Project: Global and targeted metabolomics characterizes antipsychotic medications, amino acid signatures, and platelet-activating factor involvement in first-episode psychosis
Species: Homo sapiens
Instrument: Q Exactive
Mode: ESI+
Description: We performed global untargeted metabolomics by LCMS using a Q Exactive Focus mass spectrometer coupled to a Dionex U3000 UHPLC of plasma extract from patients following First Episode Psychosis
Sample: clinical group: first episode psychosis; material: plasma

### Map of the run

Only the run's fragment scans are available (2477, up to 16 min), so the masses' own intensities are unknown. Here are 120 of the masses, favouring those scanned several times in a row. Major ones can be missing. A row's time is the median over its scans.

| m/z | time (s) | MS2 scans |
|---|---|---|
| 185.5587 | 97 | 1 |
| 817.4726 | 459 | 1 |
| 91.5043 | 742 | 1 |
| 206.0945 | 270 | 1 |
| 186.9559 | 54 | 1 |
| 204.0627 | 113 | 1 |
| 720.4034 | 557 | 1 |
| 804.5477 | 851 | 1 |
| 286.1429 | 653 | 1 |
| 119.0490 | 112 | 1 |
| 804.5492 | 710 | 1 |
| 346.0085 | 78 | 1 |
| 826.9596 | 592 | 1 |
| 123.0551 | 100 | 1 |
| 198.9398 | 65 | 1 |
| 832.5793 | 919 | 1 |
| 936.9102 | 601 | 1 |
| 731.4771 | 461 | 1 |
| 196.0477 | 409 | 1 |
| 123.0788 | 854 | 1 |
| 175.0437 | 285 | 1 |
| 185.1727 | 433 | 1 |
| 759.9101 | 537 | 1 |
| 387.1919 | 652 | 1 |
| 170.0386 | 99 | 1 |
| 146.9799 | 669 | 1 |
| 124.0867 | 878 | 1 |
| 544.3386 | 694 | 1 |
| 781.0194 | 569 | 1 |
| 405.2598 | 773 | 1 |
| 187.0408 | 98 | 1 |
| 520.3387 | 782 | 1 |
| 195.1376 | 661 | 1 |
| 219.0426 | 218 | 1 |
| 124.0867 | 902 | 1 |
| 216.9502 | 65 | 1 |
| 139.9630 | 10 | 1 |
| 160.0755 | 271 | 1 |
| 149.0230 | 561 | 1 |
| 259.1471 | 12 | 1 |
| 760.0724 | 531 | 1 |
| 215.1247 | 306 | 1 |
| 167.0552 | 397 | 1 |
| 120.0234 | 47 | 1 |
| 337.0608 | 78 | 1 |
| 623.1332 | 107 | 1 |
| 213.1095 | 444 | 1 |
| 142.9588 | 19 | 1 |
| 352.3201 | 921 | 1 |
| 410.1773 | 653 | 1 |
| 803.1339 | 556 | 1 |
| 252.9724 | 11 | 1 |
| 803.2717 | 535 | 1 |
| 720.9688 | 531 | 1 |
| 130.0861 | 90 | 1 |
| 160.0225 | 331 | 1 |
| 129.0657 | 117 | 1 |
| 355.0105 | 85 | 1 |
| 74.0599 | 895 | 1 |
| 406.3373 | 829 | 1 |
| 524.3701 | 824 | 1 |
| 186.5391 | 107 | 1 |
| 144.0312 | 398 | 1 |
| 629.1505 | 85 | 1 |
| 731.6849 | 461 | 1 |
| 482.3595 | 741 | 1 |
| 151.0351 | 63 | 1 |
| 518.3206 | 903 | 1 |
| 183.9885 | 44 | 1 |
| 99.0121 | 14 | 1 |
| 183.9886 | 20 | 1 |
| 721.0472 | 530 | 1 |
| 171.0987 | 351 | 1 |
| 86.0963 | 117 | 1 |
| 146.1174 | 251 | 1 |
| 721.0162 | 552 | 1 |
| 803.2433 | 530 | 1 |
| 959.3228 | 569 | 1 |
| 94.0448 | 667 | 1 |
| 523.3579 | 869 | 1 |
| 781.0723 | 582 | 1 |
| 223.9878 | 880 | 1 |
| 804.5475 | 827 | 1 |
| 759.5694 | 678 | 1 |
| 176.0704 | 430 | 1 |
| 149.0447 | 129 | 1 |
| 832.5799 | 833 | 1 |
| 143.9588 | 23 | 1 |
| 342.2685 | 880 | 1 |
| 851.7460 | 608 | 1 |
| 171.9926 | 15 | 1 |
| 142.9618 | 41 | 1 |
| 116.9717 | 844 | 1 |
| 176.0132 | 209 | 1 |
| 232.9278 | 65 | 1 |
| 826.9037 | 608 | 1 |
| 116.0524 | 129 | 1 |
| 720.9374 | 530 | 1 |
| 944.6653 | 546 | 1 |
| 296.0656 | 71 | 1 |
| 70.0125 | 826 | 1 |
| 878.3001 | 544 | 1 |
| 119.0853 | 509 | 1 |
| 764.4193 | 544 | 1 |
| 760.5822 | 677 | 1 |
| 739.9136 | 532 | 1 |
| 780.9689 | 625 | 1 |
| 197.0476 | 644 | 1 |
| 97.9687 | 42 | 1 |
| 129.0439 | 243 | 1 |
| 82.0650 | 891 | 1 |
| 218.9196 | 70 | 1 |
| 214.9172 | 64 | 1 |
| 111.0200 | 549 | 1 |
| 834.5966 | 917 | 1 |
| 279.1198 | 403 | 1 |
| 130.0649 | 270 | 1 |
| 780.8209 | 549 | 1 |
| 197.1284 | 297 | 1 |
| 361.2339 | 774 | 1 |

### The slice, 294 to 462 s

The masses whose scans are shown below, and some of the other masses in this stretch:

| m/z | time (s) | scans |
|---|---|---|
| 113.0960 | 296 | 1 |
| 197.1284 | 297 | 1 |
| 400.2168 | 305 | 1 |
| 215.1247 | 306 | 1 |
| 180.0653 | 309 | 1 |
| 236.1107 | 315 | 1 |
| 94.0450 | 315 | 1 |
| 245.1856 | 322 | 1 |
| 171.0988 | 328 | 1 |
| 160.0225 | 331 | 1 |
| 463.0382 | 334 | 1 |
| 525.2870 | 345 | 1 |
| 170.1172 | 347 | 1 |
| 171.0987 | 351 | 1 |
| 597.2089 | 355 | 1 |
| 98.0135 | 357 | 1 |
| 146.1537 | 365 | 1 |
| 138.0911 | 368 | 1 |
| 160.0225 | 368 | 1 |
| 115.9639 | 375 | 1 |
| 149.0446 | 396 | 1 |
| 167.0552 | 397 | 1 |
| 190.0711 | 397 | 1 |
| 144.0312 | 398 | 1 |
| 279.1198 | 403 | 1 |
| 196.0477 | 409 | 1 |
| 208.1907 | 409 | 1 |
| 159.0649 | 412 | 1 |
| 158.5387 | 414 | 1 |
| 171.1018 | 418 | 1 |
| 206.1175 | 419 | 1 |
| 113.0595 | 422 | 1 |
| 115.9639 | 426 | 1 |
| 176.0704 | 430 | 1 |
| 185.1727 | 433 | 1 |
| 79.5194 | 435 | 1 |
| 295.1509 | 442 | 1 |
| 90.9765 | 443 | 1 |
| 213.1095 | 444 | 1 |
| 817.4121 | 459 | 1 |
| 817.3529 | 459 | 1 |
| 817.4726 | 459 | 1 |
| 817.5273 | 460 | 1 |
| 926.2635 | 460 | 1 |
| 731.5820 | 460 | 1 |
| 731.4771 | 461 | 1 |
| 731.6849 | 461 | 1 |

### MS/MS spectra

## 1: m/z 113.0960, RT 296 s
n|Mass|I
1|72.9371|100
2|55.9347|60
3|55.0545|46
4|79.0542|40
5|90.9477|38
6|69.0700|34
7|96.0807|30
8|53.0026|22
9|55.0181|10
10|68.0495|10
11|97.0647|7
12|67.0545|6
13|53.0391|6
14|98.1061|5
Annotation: Ion C7H13O+, likely [M+H]+ of C7H12O; structure open. Some main peaks are unassigned, so the spectrum may be mixed.

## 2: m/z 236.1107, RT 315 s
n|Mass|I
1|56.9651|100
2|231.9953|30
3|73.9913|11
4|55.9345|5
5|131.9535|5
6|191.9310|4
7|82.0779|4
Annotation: The ion is C9H18NO6+. Some main peaks are unassigned, so the spectrum may be mixed.

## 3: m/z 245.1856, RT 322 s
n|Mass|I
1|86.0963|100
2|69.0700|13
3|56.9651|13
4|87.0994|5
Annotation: Ion C12H25N2O3+, likely [M+H]+ of C12H24N2O3; structure open. (p = 0.96). Class: Carboxylic acids and derivatives.
Annotated peaks:
86.0963 C5H12N+ loss of C7H13NO3
69.0700 C5H9+ loss of C7H16N2O3
Chance of each structure for C12H24N2O3 [M+H]+:
6% Isoleucylisoleucine, CCC(C)C(N)C(=O)NC(C(=O)O)C(C)CC
5% Leucylleucine, CC(C)CC(N)C(=O)NC(CC(C)C)C(=O)O
5% H-Leu-Ile-OH, CCC(C)C(NC(=O)C(N)CC(C)C)C(=O)O
4% H-Ile-Leu-OH, CCC(C)C(N)C(=O)NC(CC(C)C)C(=O)O
80% other

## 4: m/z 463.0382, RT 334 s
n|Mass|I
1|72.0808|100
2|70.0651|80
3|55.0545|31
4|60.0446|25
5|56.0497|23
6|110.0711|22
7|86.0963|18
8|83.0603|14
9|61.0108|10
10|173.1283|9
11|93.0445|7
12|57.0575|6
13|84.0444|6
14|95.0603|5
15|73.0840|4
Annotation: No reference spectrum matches. No confident formula. Low-mass fragments fit 110.0711 C5H8N3+, 95.0603 C5H7N2+, 93.0445 C5H5N2+, 86.0963 C5H12N+, 84.0444 C4H6NO+, 83.0603 C4H7N2+, 72.0808 C4H10N+, 70.0651 C4H8N+, 60.0446 C2H6NO+, 56.0497 C3H6N+, 55.0545 C4H7+. Commonly read as 110.0711 (histidine immonium), 86.0963 (leucine or isoleucine immonium), 70.0651 (proline immonium), though other structures fit.

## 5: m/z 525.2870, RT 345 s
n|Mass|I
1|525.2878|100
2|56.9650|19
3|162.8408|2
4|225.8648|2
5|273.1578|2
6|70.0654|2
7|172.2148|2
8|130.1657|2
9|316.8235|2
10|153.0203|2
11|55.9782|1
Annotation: The ion is C22H46NaO12+. This ion alone may not settle the call.

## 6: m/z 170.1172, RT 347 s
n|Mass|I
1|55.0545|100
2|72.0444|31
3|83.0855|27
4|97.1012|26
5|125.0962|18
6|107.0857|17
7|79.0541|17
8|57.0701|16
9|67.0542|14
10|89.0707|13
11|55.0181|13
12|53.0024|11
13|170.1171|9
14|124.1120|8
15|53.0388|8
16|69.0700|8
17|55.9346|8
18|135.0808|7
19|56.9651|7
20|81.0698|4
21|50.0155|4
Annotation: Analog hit: Azelaic acid | O=C(O)CCCCCCCC(=O)O | [M+H-H2O]+ | delta -0.9840 | +HN -O. That gives C9H16NO2+. Likely change: O replaced by NH (such as acid to amide). Treat the relationship as a lead only.
Annotated peaks:
170.1171 C9H16NO2+ precursor
135.0808 C9H11O+ loss of H2O + NH3
125.0962 C8H13O+ loss of CH3NO
124.1120 C8H14N+ loss of CH2O2
107.0857 C8H11+ loss of CH5NO2
97.1012 C7H13+ loss of C2H3NO2
83.0855 C6H11+ loss of C3H5NO2
81.0698 C6H9+ loss of C3H7NO2
79.0541 C6H7+ loss of C3H9NO2
72.0444 C3H6NO+ loss of C6H10O
69.0700 C5H9+ loss of C4H7NO2
67.0542 C5H7+ loss of C4H9NO2
55.0545 C4H7+ loss of C5H9NO2
55.0181 C3H3O+ loss of C6H13NO
53.0388 C4H5+ loss of C5H11NO2

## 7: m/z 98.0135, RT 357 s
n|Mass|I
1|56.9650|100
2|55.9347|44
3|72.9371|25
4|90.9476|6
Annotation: Reads as inorganic or metal-containing ion. (p = 0.80)

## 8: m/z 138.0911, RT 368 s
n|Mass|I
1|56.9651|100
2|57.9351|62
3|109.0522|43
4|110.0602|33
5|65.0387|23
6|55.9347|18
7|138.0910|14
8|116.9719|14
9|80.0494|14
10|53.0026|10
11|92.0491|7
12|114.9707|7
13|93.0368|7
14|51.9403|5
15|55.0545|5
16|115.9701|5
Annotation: The ion is C8H12NO+. Some main peaks are unassigned, so the spectrum may be mixed.

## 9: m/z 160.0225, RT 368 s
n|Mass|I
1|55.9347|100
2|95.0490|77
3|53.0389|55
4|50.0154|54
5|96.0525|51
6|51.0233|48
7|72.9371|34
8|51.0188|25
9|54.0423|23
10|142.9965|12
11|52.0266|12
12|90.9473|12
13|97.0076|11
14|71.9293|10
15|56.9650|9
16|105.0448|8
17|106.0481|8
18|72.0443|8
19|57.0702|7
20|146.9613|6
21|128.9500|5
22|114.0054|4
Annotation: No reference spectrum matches. No confident formula. Neutral losses: NH3 to 142.9965. Low-mass fragments fit 142.9965 C5H3O5+, 105.0448 C6H5N2+, 72.0443 C3H6NO+.

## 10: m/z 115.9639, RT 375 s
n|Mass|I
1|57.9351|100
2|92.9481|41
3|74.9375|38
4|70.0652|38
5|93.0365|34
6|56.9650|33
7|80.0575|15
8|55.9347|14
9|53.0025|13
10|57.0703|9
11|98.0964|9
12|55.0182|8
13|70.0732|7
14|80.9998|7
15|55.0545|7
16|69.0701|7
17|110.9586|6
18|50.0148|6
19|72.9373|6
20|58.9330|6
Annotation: Reads as nickel adduct ion (NiC2H4NO+). (p = 0.51)

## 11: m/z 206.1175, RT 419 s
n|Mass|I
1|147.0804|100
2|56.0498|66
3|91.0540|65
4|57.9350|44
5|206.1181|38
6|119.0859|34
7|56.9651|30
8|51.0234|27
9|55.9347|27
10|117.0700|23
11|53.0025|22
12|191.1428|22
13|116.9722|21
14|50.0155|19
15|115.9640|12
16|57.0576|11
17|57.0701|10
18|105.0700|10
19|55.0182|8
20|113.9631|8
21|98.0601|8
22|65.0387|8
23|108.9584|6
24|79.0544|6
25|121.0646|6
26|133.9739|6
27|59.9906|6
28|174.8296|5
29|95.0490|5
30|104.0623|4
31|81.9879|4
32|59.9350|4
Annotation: The ion is C12H16NO2+. A better scan would help confirm this. (p = 0.95).
Annotated peaks:
206.1181 C12H16NO2+ precursor
147.0804 C10H11O+ loss of C2H5NO
121.0646 C8H9O+ loss of C4H7NO
119.0859 C9H11+ loss of C3H5NO2
117.0700 C9H9+ loss of C3H7NO2
105.0700 C8H9+ loss of C4H7NO2
98.0601 C5H8NO+ loss of C7H8O
95.0490 C6H7O+ loss of C6H9NO
91.0540 C7H7+ loss of C5H9NO2
79.0544 C6H7+ loss of C6H9NO2
65.0387 C5H5+ loss of C7H11NO2
57.0701 C4H9+ loss of C8H7NO2
56.0498 C3H6N+ loss of C9H10O2
55.0182 C3H3O+ loss of C9H13NO
53.0025 C3HO+ loss of C9H15NO
51.0234 C4H3+ loss of C8H13NO2
50.0155 C4H2+•

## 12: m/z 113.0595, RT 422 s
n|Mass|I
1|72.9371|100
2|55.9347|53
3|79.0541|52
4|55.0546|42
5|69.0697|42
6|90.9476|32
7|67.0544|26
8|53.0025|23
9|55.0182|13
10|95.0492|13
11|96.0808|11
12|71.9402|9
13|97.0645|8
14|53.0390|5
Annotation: Ion C6H9O2+, likely [M+H]+ of C6H8O2; structure open.

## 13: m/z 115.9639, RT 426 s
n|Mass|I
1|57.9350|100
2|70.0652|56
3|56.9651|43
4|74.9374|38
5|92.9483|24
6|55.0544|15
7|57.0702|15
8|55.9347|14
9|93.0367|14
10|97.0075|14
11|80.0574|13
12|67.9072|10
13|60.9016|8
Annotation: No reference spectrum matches. No confident formula.

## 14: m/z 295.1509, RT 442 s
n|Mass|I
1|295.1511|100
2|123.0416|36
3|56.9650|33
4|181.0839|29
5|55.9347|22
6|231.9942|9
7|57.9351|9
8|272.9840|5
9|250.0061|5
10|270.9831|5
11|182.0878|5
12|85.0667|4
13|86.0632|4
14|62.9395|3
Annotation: Best ion formula, uncertain: C14H24NaO5+. A better scan would help confirm this.

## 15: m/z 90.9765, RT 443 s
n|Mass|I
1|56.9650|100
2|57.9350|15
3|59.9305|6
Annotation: Reads as salt cluster ion. (p = 0.80)

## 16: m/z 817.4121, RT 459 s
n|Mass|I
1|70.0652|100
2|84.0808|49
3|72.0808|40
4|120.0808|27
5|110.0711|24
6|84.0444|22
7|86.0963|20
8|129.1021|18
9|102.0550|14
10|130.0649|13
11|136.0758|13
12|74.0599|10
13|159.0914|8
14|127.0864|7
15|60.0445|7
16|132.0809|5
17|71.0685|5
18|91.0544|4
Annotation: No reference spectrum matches. No confident formula. Low-mass fragments fit 159.0914 C10H11N2+, 136.0758 C8H10NO+, 132.0809 C9H10N+, 130.0649 C9H8N+, 129.1021 C6H13N2O+, 120.0808 C8H10N+, 110.0711 C5H8N3+, 102.0550 C4H8NO2+, 86.0963 C5H12N+, 84.0808 C5H10N+, 84.0444 C4H6NO+, 74.0599 C3H8NO+, 72.0808 C4H10N+, 70.0652 C4H8N+, 60.0445 C2H6NO+. Commonly read as 120.0808 (phenylalanine immonium), 110.0711 (histidine immonium), 86.0963 (leucine or isoleucine immonium), though other structures fit.

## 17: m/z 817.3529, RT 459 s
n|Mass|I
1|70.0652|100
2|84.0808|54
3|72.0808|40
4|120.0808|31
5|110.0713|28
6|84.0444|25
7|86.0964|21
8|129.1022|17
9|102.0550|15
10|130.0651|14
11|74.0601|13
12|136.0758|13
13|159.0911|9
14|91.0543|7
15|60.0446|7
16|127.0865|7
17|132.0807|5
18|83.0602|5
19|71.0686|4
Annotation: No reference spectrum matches. No confident formula. Low-mass fragments fit 159.0911 C10H11N2+, 136.0758 C8H10NO+, 132.0807 C9H10N+, 130.0651 C9H8N+, 129.1022 C6H13N2O+, 127.0865 C6H11N2O+, 120.0808 C8H10N+, 102.0550 C4H8NO2+, 91.0543 C7H7+, 86.0964 C5H12N+, 84.0808 C5H10N+, 84.0444 C4H6NO+, 83.0602 C4H7N2+, 74.0601 C3H8NO+, 72.0808 C4H10N+, 70.0652 C4H8N+, 60.0446 C2H6NO+. Commonly read as 120.0808 (phenylalanine immonium), 86.0964 (leucine or isoleucine immonium), 84.0808 (lysine or pipecolate immonium), though other structures fit.

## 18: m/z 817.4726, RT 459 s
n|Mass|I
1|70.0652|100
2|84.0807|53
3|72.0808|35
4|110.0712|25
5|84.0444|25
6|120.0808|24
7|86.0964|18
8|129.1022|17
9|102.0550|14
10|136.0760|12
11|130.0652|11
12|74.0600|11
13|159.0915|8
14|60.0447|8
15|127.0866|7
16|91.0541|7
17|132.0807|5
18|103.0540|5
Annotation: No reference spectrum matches. No confident formula. Low-mass fragments fit 159.0915 C10H11N2+, 136.0760 C8H10NO+, 132.0807 C9H10N+, 130.0652 C9H8N+, 129.1022 C6H13N2O+, 127.0866 C6H11N2O+, 120.0808 C8H10N+, 110.0712 C5H8N3+, 102.0550 C4H8NO2+, 91.0541 C7H7+, 86.0964 C5H12N+, 84.0807 C5H10N+, 84.0444 C4H6NO+, 74.0600 C3H8NO+, 72.0808 C4H10N+, 70.0652 C4H8N+, 60.0447 C2H6NO+. Commonly read as 120.0808 (phenylalanine immonium), 110.0712 (histidine immonium), 86.0964 (leucine or isoleucine immonium), though other structures fit.

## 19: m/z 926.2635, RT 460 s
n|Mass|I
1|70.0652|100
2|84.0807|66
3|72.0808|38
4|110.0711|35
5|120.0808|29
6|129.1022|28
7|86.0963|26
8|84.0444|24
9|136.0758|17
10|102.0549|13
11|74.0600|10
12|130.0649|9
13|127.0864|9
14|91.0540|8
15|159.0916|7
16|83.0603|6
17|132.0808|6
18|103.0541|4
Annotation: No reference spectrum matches. No confident formula. Low-mass fragments fit 159.0916 C10H11N2+, 136.0758 C8H10NO+, 132.0808 C9H10N+, 130.0649 C9H8N+, 129.1022 C6H13N2O+, 127.0864 C6H11N2O+, 120.0808 C8H10N+, 110.0711 C5H8N3+, 102.0549 C4H8NO2+, 91.0540 C7H7+, 86.0963 C5H12N+, 84.0807 C5H10N+, 84.0444 C4H6NO+, 83.0603 C4H7N2+, 74.0600 C3H8NO+, 72.0808 C4H10N+, 70.0652 C4H8N+. Commonly read as 136.0758 (tyrosine immonium), 120.0808 (phenylalanine immonium), 110.0711 (histidine immonium), though other structures fit.

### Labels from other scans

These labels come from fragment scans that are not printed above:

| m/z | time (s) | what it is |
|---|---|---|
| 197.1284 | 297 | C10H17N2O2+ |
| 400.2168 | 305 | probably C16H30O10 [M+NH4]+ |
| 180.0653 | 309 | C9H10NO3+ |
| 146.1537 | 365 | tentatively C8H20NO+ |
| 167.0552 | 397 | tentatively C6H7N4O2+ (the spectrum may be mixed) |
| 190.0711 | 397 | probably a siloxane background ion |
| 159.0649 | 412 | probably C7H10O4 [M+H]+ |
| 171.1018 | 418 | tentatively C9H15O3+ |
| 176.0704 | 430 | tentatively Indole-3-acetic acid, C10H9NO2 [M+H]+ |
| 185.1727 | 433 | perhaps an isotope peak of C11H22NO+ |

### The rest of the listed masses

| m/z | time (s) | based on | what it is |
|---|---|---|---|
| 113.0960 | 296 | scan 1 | probably C7H12O [M+H]+ (the spectrum may be mixed) |
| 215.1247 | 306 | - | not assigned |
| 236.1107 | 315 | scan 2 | probably C9H18NO6+ (the spectrum may be mixed) |
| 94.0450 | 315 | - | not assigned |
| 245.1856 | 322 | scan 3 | probably C12H24N2O3 [M+H]+ |
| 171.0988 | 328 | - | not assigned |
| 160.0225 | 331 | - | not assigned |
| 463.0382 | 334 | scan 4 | not assigned |
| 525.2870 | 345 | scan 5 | probably C22H46NaO12+ |
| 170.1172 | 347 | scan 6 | C9H16NO2+ |
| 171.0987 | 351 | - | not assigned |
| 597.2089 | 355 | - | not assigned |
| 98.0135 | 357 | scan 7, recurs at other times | probably an inorganic or metal-containing ion (perhaps background, or a peak's tail) |
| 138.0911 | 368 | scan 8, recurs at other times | probably C8H12NO+ (the spectrum may be mixed) (perhaps background, or a peak's tail) |
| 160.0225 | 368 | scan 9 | not assigned |
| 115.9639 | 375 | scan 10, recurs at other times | probably a nickel adduct ion (perhaps background, or a peak's tail) |
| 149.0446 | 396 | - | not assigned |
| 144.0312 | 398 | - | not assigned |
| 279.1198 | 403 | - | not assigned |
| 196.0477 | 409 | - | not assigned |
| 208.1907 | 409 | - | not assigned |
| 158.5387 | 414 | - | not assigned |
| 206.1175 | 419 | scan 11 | probably C12H16NO2+ |
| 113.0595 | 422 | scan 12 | probably C6H8O2 [M+H]+ |
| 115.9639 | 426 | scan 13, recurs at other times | not assigned (perhaps background, or a peak's tail) |
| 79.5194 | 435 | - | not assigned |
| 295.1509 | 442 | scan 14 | tentatively C14H24NaO5+ |
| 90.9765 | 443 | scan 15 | probably a salt cluster ion |
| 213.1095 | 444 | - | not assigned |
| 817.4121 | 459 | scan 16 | not assigned |
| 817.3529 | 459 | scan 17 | not assigned |
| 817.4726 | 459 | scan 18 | not assigned |
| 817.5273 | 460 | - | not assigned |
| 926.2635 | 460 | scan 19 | not assigned |
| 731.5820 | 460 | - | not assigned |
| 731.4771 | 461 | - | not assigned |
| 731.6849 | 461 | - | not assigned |